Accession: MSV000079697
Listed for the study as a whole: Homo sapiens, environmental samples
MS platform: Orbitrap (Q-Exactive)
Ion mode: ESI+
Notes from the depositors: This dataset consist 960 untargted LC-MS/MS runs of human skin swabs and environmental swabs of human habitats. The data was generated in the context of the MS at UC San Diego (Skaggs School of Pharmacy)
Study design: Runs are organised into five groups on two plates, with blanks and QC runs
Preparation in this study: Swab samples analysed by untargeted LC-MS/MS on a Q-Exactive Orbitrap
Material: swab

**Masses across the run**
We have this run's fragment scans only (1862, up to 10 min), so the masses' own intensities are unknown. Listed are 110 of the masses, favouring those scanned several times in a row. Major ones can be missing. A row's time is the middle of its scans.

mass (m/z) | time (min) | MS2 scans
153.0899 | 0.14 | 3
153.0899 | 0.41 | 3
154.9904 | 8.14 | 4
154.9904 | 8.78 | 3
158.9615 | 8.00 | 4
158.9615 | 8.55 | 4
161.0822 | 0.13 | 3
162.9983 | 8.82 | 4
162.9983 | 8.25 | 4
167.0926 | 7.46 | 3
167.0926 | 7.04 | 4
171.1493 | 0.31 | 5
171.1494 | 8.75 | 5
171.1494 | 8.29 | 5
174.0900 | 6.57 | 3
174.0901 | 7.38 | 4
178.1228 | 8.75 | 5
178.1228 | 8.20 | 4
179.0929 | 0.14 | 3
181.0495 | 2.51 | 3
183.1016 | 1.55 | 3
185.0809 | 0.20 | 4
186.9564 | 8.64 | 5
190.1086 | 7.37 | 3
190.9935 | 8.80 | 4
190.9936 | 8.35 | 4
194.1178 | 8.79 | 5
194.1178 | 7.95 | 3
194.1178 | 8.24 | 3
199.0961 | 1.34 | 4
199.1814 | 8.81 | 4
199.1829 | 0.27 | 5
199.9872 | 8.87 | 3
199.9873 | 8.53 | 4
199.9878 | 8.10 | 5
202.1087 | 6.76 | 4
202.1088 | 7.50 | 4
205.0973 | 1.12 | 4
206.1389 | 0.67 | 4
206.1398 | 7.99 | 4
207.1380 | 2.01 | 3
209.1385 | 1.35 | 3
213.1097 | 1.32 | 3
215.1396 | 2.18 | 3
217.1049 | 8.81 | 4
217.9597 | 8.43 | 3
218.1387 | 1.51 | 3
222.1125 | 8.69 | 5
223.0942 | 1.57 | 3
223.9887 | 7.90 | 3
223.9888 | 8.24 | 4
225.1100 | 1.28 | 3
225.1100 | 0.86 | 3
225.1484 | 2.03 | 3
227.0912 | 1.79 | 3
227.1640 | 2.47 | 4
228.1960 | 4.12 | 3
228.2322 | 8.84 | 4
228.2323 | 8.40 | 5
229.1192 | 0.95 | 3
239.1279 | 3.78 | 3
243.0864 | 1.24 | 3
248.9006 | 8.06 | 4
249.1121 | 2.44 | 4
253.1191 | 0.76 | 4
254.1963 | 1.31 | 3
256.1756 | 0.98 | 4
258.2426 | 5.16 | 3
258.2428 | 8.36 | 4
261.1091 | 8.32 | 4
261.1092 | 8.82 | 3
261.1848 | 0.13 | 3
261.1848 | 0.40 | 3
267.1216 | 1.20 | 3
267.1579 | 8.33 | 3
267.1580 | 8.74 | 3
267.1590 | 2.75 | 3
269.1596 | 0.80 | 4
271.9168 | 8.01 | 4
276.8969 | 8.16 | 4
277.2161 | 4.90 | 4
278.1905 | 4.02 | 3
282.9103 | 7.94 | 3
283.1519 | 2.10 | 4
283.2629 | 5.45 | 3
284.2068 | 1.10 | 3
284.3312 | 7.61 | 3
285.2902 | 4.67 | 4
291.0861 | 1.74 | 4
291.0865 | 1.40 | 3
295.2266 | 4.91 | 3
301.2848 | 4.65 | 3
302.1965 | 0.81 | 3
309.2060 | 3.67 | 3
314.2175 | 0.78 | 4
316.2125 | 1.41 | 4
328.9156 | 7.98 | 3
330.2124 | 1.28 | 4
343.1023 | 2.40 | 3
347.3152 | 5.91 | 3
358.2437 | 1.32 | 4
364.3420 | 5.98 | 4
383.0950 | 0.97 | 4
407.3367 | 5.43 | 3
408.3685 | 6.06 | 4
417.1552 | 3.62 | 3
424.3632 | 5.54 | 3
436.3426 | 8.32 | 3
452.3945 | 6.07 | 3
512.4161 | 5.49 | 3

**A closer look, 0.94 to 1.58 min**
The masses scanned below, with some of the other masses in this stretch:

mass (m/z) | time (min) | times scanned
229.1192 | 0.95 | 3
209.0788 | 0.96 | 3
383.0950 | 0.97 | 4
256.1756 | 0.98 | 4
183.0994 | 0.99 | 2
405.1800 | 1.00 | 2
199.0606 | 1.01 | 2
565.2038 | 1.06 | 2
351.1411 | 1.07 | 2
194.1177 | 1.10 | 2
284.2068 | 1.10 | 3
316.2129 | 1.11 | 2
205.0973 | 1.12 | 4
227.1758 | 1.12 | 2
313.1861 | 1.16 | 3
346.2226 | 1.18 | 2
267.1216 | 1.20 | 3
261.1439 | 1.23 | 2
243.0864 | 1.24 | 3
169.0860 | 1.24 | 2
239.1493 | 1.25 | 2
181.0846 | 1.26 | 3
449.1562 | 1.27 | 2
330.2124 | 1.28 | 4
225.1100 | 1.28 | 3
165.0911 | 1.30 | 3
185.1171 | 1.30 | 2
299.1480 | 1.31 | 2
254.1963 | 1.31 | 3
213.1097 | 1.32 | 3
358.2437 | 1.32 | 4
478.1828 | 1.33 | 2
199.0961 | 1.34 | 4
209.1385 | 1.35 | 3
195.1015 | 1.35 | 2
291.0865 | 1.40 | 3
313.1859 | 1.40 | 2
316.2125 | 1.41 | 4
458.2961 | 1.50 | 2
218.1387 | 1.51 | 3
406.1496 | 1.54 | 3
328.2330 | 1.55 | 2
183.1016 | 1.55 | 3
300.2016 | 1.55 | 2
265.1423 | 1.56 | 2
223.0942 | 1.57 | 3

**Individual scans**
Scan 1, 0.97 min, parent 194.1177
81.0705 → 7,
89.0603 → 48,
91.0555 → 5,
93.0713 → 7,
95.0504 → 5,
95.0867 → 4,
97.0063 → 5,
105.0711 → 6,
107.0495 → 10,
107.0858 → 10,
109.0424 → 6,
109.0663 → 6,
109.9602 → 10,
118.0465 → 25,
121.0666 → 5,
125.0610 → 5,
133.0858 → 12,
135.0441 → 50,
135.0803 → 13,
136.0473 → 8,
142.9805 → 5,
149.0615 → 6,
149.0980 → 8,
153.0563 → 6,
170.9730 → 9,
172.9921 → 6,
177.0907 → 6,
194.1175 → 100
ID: The ion is C11H16NO2+. Estimated probability 1.00.
Peaks: 194.1175 precursor; 177.0907 C11H13O2+ loss of NH3; 135.0803 C9H11O+ loss of C2H5NO; 135.0441 C8H7O2+ loss of C3H9N; 107.0858 C8H11+ loss of C3H5NO2; 107.0495 C7H7O+ loss of C4H9NO; 81.0705 C6H9+

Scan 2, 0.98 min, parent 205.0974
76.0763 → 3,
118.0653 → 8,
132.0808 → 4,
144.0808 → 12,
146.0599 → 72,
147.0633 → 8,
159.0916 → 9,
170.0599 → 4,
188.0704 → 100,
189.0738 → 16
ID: Putatively Tryptophan (C11H12N2O2, [M+H]+): NC(Cc1c[nH]c2ccccc12)C(=O)O Could also be O=C(O)CNCc1c[nH]c2ccccc12. Belongs to Indoles and derivatives.
Peaks: 188.0704 C11H10NO2+ loss of NH3; 170.0599 C11H8NO+ loss of H2O + NH3; 159.0916 C10H11N2+ loss of CH2O2; 146.0599 C9H8NO+ loss of C2H5NO; 144.0808 C10H10N+ loss of CH3NO2; 132.0808 C9H10N+ loss of C2H3NO2; 118.0653 C8H8N+ loss of C3H5NO2

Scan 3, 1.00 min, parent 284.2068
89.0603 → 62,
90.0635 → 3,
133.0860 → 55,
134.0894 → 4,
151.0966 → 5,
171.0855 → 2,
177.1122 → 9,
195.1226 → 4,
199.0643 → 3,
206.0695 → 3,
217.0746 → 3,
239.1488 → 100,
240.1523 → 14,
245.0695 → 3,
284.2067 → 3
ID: Tentatively 3,6,9,12,15-Pentaoxaheptadecan-1-ol, CCOCCOCCOCCOCCOCCO (C12H26O6, [M+NH4]+). Estimated probability 0.55. Class: Organooxygen compounds.
Possible structures for C12H26O6 [M+NH4]+ (probability): 0.55 3,6,9,12,15-Pentaoxaheptadecan-1-ol, CCOCCOCCOCCOCCOCCO; 0.45 something else
Peaks: 284.2067 precursor; 239.1488 C10H23O6+ loss of C2H7N; 151.0966 C6H15O4+; 89.0603 C4H9O2+

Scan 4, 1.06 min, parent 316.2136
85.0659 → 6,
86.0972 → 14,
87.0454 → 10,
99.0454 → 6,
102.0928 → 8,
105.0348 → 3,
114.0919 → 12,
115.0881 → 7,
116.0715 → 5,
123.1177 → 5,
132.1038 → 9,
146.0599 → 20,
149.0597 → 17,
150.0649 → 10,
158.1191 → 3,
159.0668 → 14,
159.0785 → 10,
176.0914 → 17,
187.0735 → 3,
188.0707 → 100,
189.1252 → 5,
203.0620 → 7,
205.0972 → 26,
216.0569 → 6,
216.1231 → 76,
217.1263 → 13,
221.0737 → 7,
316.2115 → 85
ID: Low-mass fragments fit 159.0668 C8H7N4+, 114.0919 C6H12NO+.

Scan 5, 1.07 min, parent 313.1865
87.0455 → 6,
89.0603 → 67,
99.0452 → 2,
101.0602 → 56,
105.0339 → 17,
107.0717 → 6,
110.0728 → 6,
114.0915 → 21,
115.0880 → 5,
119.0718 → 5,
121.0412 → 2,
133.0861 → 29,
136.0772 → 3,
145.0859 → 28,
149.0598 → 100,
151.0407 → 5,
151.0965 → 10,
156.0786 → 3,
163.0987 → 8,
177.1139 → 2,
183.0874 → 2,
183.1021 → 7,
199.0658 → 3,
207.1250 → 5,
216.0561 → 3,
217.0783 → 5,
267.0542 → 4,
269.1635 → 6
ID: C13H29O8+; most likely C13H28O8 as [M+H]+. No structure assigned. Estimated probability 0.95.
Peaks: 183.1021 C10H15O3+; 151.0965 C6H15O4+; 149.0598 C9H9O2+; 145.0859 C7H13O3+; 105.0339 C7H5O+; 101.0602 C5H9O2+; 89.0603 C4H9O2+

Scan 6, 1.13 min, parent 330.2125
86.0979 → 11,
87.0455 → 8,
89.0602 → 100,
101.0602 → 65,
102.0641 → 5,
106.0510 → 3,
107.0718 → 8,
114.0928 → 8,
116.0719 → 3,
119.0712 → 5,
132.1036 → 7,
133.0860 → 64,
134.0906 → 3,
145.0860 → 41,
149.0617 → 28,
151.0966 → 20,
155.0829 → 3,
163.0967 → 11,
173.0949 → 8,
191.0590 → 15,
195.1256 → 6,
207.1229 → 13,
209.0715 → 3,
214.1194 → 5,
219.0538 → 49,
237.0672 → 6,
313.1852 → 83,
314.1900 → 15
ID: C13H32NO8+; most likely C13H28O8 as [M+NH4]+. No structure assigned. Estimated probability 0.95. Class: Glycerolipids.
Possible structures for C13H28O8 [M+NH4]+ (probability): 0.07 OCCOCCOCCOCC(O)COCCOCCO (in silico); 0.04 OCCOCCOCCOCCOCC(O)COCCO (in silico); 0.03 pentaerythritol ethoxylate (3/4 EO/OH), OCCOCC(COCCO)(COCCO)COCCO; 0.86 something else
Peaks: 313.1852 C13H29O8+ loss of NH3; 163.0967 C7H15O4+; 151.0966 C6H15O4+; 145.0860 C7H13O3+; 119.0712 C5H11O3+; 101.0602 C5H9O2+; 89.0602 C4H9O2+

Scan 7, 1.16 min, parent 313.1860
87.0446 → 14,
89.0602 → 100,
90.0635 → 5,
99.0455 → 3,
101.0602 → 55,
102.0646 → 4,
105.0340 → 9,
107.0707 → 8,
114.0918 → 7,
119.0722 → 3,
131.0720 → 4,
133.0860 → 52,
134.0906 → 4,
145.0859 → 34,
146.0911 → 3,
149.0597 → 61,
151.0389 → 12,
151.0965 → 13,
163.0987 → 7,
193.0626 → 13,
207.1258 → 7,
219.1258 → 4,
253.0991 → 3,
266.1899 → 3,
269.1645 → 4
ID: C13H29O8+; most likely C13H28O8 as [M+H]+. No structure assigned. Estimated probability 0.99. Class: Glycerolipids.
Peaks: 151.0965 C6H15O4+; 151.0389 C8H7O3+; 149.0597 C9H9O2+; 145.0859 C7H13O3+; 107.0707 C4H11O3+; 105.0340 C7H5O+; 101.0602 C5H9O2+; 89.0602 C4H9O2+; 87.0446 C4H7O2+

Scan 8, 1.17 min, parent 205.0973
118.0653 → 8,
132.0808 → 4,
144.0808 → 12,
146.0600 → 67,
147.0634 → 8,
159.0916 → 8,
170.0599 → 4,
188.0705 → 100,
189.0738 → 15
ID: Neutral formula C11H12N2O2 ([M+H]+); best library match Tryptophan, SMILES NC(Cc1c[nH]c2ccccc12)C(=O)O. Could also be O=C(O)CNCc1c[nH]c2ccccc12. Compound class: Organoheterocyclic compounds > Indoles and derivatives.
Peaks: 188.0705 C11H10NO2+ loss of NH3; 170.0599 C11H8NO+ loss of H2O + NH3; 159.0916 C10H11N2+ loss of CH2O2; 146.0600 C9H8NO+ loss of C2H5NO; 144.0808 C10H10N+ loss of CH3NO2; 132.0808 C9H10N+ loss of C2H3NO2; 118.0653 C8H8N+ loss of C3H5NO2

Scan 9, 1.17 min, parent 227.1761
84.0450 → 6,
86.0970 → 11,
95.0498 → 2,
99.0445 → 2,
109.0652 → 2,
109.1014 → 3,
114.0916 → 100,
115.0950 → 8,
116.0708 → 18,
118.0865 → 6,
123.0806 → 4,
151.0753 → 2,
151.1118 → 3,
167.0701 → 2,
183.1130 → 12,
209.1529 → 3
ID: The ion is C12H23N2O2+. Estimated probability 0.92. Class: Carboxylic acids and derivatives.
Peaks: 183.1130 C9H15N2O2+ loss of C3H8; 123.0806 C8H11O+; 118.0865 C5H12NO2+; 116.0708 C5H10NO2+; 114.0916 C6H12NO+; 86.0970 C5H12N+; 84.0450 C4H6NO+

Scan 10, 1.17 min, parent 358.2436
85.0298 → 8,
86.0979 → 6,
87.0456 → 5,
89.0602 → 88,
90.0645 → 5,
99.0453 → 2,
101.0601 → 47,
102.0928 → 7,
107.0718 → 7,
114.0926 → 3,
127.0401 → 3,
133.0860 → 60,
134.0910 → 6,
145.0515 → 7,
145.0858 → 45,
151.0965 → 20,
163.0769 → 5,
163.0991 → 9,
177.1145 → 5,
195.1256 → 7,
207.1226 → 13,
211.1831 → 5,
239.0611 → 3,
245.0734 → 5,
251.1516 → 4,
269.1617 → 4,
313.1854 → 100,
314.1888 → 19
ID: C15H36NO8+; most likely C15H32O8 as [M+NH4]+. No structure assigned. This scan alone may not settle the call. Estimated probability 0.76.
Peaks: 313.1854 C13H29O8+ loss of C2H7N; 151.0965 C6H15O4+; 145.0858 C7H13O3+; 101.0601 C5H9O2+; 89.0602 C4H9O2+

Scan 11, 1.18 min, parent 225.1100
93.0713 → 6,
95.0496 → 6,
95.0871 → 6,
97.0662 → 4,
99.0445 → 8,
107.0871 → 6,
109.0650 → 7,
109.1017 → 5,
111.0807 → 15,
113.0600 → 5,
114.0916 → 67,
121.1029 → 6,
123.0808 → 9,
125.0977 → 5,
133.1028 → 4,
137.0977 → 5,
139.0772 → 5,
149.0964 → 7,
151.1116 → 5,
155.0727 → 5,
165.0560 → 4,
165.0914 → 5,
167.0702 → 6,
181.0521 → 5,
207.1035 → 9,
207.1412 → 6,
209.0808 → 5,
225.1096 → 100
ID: Tentative composition C10H18NaO4+.

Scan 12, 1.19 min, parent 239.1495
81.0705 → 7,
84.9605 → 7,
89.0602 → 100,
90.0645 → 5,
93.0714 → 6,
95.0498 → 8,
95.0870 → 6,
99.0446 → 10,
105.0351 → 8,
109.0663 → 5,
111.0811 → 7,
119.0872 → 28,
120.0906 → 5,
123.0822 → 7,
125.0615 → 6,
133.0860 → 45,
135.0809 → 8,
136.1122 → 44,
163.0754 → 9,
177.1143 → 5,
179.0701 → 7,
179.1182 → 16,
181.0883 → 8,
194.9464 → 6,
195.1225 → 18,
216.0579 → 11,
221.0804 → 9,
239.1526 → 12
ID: C10H23O6+; most likely C10H22O6 as [M+H]+. No structure assigned. This scan alone may not settle the call. Estimated probability 0.82.
Possible structures for C10H22O6 [M+H]+ (probability): 0.35 pentaethylene glycol, OCCOCCOCCOCCOCCO; 0.65 something else
Peaks: 195.1225 C8H19O5+ loss of C2H4O; 135.0809 C9H11O+; 111.0811 C7H11O+; 99.0446 C5H7O2+; 95.0498 C6H7O+; 89.0602 C4H9O2+; 81.0705 C6H9+

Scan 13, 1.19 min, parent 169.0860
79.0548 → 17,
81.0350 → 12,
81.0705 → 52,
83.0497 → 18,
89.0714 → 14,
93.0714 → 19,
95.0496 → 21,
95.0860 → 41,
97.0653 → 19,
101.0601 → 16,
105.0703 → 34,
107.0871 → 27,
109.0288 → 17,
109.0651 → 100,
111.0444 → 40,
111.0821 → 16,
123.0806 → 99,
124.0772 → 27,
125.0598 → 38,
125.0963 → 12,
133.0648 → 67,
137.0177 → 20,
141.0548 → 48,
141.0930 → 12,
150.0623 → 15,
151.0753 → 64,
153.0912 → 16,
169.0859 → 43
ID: The ion is C9H13O3+. Estimated probability 1.00.
Peaks: 169.0859 precursor; 151.0753 C9H11O2+ loss of H2O; 141.0548 C7H9O3+ loss of C2H4; 133.0648 C9H9O+ loss of 2 H2O; 125.0963 C8H13O+ loss of CO2; 125.0598 C7H9O2+ loss of C2H4O; 123.0806 C8H11O+ loss of CH2O2; 111.0444 C6H7O2+ loss of C3H6O; 109.0651 C7H9O+ loss of C2H4O2; 109.0288 C6H5O2+ loss of C3H8O; 105.0703 C8H9+ loss of CH2O2 + H2O; 101.0601 C5H9O2+ loss of C4H4O; 97.0653 C6H9O+ loss of C3H4O2; 95.0860 C7H11+ loss of C2H2O3; 95.0496 C6H7O+ loss of C3H6O2; 83.0497 C5H7O+ loss of C4H6O2; 81.0705 C6H9+ loss of C3H4O3; 79.0548 C6H7+ loss of C3H6O3

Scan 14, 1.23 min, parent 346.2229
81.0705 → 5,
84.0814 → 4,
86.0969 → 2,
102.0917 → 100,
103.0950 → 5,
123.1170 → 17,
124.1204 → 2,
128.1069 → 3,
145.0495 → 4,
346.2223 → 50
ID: C17H32NO6+; most likely C17H31NO6 as [M+H]+. No structure assigned. Estimated probability 0.99.
Possible structures for C17H31NO6 [M+H]+ (probability): 0.16 CC1(C)CC(OC(=O)CCC(=O)OCCO)CC(C)(C)N1CCO (in silico); 0.05 CC1(C)CC(OCCOC(=O)CCC(=O)O)CC(C)(C)N1CCO (in silico); 0.79 something else
Peaks: 346.2223 precursor; 123.1170 C9H15+; 102.0917 C5H12NO+; 81.0705 C6H9+

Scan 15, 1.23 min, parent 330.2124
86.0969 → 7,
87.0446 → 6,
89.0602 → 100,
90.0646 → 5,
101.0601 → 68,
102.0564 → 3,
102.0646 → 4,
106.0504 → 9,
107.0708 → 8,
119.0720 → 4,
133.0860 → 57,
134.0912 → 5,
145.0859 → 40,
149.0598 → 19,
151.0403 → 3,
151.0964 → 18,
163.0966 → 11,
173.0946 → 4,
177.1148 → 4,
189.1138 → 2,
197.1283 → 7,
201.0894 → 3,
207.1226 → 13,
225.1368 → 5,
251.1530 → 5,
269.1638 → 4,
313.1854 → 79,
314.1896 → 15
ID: C13H32NO8+; most likely C13H28O8 as [M+NH4]+. No structure assigned. Estimated probability 0.98. Class: Glycerolipids.
Possible structures for C13H28O8 [M+NH4]+ (probability): 0.07 OCCOCCOCCOCC(O)COCCOCCO (in silico); 0.04 OCCOCCOCCOCCOCC(O)COCCO (in silico); 0.03 pentaerythritol ethoxylate (3/4 EO/OH), OCCOCC(COCCO)(COCCO)COCCO; 0.86 something else
Peaks: 313.1854 C13H29O8+ loss of NH3; 163.0966 C7H15O4+; 151.0964 C6H15O4+; 149.0598 C9H9O2+; 145.0859 C7H13O3+; 107.0708 C4H11O3+; 101.0601 C5H9O2+; 89.0602 C4H9O2+; 87.0446 C4H7O2+

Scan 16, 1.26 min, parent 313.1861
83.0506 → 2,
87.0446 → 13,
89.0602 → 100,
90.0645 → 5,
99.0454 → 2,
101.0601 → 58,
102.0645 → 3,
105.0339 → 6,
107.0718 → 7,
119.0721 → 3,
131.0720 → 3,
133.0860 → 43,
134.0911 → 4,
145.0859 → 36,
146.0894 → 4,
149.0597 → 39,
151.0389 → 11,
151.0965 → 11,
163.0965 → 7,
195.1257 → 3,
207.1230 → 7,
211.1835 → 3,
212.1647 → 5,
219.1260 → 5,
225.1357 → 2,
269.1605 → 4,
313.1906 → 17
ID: C13H29O8+; most likely C13H28O8 as [M+H]+. No structure assigned. Estimated probability 1.00.
Peaks: 269.1605 C11H25O7+ loss of C2H4O; 207.1230 C9H19O5+; 163.0965 C7H15O4+; 151.0965 C6H15O4+; 151.0389 C8H7O3+; 149.0597 C9H9O2+; 145.0859 C7H13O3+; 105.0339 C7H5O+; 101.0601 C5H9O2+; 89.0602 C4H9O2+; 87.0446 C4H7O2+

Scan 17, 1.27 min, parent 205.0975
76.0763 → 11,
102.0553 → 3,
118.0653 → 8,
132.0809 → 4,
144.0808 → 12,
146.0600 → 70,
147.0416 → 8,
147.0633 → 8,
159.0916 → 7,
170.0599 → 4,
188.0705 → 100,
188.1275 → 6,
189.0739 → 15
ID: Tryptophan, C11H12N2O2, [M+H]+, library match (level 2). SMILES NC(Cc1c[nH]c2ccccc12)C(=O)O The spectrum does not separate it from O=C(O)CNCc1c[nH]c2ccccc12.
Peaks: 188.0705 C11H10NO2+ loss of NH3; 170.0599 C11H8NO+ loss of H2O + NH3; 159.0916 C10H11N2+ loss of CH2O2; 146.0600 C9H8NO+ loss of C2H5NO; 144.0808 C10H10N+ loss of CH3NO2; 132.0809 C9H10N+ loss of C2H3NO2; 118.0653 C8H8N+ loss of C3H5NO2

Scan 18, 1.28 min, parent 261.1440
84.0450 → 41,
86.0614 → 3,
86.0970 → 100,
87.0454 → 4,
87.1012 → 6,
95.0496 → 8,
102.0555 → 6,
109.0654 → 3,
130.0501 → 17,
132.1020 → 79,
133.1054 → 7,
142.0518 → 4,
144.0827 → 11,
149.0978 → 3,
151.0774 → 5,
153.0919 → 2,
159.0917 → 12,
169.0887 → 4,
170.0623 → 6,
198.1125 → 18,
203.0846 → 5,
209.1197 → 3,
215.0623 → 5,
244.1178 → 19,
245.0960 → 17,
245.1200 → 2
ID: Formula C11H20N2O5, ion [M+H]+. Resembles gamma-Glutamylleucine (C(CC(=O)NC(CC(C)C)C(=O)O)C(N)C(=O)O) but not peak for peak; possibly an isomer. Class: Organic acids and derivatives > Carboxylic acids and derivatives.
Peaks: 244.1178 C11H18NO5+ loss of NH3; 198.1125 C10H16NO3+ loss of CH5NO2; 132.1020 C6H14NO2+; 130.0501 C5H8NO3+; 102.0555 C4H8NO2+; 86.0970 C5H12N+; 84.0450 C4H6NO+

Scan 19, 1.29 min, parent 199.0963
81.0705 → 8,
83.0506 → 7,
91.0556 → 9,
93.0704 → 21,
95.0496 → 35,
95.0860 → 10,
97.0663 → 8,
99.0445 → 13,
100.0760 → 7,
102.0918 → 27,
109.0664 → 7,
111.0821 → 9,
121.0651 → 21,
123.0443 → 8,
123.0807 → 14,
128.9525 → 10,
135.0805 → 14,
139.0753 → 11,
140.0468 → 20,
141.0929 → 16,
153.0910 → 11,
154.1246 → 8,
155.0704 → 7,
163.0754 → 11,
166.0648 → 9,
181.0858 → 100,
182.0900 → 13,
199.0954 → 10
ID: C10H15O4+; most likely C10H14O4 as [M+H]+. No structure assigned. Estimated probability 0.93.
Peaks: 199.0954 precursor; 181.0858 C10H13O3+ loss of H2O; 163.0754 C10H11O2+ loss of 2 H2O; 155.0704 C8H11O3+ loss of C2H4O; 153.0910 C9H13O2+ loss of CH2O2; 140.0468 C7H8O3+•; 139.0753 C8H11O2+ loss of C2H4O2; 135.0805 C9H11O+ loss of CH2O2 + H2O; 123.0807 C8H11O+ loss of C2H4O3; 123.0443 C7H7O2+ loss of C3H8O2; 121.0651 C8H9O+ loss of C2H6O3; 99.0445 C5H7O2+; 95.0860 C7H11+; 95.0496 C6H7O+; 93.0704 C7H9+; 81.0705 C6H9+

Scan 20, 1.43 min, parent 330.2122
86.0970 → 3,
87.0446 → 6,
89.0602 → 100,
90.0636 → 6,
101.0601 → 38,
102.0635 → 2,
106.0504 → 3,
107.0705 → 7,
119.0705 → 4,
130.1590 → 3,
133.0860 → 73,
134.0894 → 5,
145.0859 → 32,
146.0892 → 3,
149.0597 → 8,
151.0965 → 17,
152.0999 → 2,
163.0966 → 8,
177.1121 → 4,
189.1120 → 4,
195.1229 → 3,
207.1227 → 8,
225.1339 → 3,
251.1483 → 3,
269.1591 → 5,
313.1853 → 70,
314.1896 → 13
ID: C13H32NO8+; most likely C13H28O8 as [M+NH4]+. No structure assigned. Estimated probability 0.99. Class: Glycerolipids.
Possible structures for C13H28O8 [M+NH4]+ (probability): 0.07 OCCOCCOCCOCC(O)COCCOCCO (in silico); 0.04 OCCOCCOCCOCCOCC(O)COCCO (in silico); 0.03 pentaerythritol ethoxylate (3/4 EO/OH), OCCOCC(COCCO)(COCCO)COCCO; 0.86 something else
Peaks: 313.1853 C13H29O8+ loss of NH3; 269.1591 C11H25O7+ loss of C2H7NO; 163.0966 C7H15O4+; 151.0965 C6H15O4+; 149.0597 C9H9O2+; 145.0859 C7H13O3+; 119.0705 C5H11O3+; 107.0705 C4H11O3+; 101.0601 C5H9O2+; 89.0602 C4H9O2+; 87.0446 C4H7O2+

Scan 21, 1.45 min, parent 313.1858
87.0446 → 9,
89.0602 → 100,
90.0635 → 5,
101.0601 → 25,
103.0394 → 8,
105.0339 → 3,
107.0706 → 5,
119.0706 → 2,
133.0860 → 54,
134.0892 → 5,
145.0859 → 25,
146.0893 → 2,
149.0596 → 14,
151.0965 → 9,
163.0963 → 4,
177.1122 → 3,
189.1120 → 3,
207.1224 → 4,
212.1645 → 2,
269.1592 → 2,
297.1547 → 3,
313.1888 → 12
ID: C13H29O8+; most likely C13H28O8 as [M+H]+. No structure assigned. Estimated probability 0.94. Class: Glycerolipids.
Possible structures for C13H28O8 [M+H]+ (probability): 0.13 OCCOCCOCCOCC(O)COCCOCCO (in silico); 0.08 OCCOCCOCCOCC(CO)OCCOCCO; 0.04 OCCOCCOCC(COCCO)OCCOCCO; 0.03 pentaerythritol ethoxylate (3/4 EO/OH), OCCOCC(COCCO)(COCCO)COCCO; 0.72 something else
Peaks: 313.1888 precursor; 207.1224 C9H19O5+; 163.0963 C7H15O4+; 151.0965 C6H15O4+; 149.0596 C9H9O2+; 145.0859 C7H13O3+; 107.0706 C4H11O3+; 103.0394 C4H7O3+; 101.0601 C5H9O2+; 89.0602 C4H9O2+; 87.0446 C4H7O2+

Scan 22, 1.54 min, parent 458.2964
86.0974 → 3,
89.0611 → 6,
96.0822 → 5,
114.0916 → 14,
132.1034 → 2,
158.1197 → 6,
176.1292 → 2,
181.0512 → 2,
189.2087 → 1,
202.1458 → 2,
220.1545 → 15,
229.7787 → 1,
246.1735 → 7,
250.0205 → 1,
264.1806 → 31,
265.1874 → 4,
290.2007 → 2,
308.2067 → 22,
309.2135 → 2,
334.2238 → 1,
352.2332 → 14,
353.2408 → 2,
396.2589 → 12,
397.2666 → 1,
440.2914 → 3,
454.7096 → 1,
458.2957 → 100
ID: C20H44NO10+; most likely C20H43NO10 as [M+H]+. No structure assigned. Estimated probability 0.79.
Possible structures for C20H43NO10 [M+H]+ (probability): 0.15 OCCOCCOCCOCCN(CCOCCOCCO)CCOCCOCCO (in silico); 0.03 OCCOCCOCCOCCN(CCOCCO)CCOCCOCCOCCO (in silico); 0.82 something else
Peaks: 458.2957 precursor; 396.2589 C18H38NO8+ loss of C2H6O2; 352.2332 C16H34NO7+; 308.2067 C14H30NO6+; 264.1806 C12H26NO5+; 220.1545 C10H22NO4+; 176.1292 C8H18NO3+; 114.0916 C6H12NO+; 86.0974 C5H12N+

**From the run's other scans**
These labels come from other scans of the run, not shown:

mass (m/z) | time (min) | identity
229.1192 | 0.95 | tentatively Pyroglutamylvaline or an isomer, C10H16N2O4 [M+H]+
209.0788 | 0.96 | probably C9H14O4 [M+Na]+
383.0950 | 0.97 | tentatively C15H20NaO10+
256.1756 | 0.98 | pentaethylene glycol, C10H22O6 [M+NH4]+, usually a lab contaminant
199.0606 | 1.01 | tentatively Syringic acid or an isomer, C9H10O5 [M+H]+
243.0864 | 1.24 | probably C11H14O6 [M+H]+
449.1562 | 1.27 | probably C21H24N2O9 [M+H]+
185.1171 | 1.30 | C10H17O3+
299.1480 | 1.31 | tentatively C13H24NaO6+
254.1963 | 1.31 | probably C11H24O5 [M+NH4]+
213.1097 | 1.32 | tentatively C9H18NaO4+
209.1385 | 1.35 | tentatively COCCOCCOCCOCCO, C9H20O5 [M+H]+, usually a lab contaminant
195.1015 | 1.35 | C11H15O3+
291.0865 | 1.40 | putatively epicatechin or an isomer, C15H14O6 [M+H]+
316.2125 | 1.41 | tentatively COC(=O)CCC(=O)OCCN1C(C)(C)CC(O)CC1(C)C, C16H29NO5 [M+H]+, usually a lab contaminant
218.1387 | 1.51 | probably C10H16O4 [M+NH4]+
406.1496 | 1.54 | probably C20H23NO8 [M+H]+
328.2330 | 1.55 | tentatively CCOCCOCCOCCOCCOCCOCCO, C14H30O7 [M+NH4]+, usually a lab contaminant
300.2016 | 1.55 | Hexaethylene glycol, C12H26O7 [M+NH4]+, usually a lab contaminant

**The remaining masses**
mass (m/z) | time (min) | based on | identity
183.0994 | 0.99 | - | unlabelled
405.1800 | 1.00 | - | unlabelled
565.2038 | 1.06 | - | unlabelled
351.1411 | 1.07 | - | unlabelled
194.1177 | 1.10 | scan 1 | C11H16NO2+
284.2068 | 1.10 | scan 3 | tentatively 3,6,9,12,15-Pentaoxaheptadecan-1-ol, C12H26O6 [M+NH4]+, usually a lab contaminant
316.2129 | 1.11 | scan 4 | unlabelled
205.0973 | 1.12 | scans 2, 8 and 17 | putatively Tryptophan or an isomer, C11H12N2O2 [M+H]+
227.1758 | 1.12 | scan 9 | C12H23N2O2+
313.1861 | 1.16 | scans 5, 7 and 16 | probably C13H28O8 [M+H]+
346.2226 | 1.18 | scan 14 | probably C17H31NO6 [M+H]+
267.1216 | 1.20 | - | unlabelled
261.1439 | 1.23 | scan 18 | tentatively gamma-Glutamylleucine or an isomer, C11H20N2O5 [M+H]+
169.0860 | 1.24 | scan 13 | C9H13O3+
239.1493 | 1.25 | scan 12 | probably C10H22O6 [M+H]+, in a PEG-type series, so probably a contaminant
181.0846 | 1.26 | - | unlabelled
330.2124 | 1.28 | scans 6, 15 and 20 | probably C13H28O8 [M+NH4]+
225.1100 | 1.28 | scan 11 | tentatively C10H18NaO4+
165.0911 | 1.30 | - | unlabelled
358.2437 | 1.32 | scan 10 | probably C15H32O8 [M+NH4]+
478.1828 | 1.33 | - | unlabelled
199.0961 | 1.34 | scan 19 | probably C10H14O4 [M+H]+
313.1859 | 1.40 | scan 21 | probably C13H28O8 [M+H]+
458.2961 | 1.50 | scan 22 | probably C20H43NO10 [M+H]+
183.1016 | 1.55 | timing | probably [M+H-H2O]+ of the molecule that gives 218.1387 (C10H16O4)
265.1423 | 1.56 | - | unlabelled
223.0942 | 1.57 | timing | probably [M+Na]+ of the molecule that gives 218.1387 (C10H16O4)

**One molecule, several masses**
- At 1.51 min, 3 masses probably come from one molecule, C10H16O4: 218.1387 [M+NH4]+, 223.0942 [M+Na]+ and 183.1016 [M+H-H2O]+.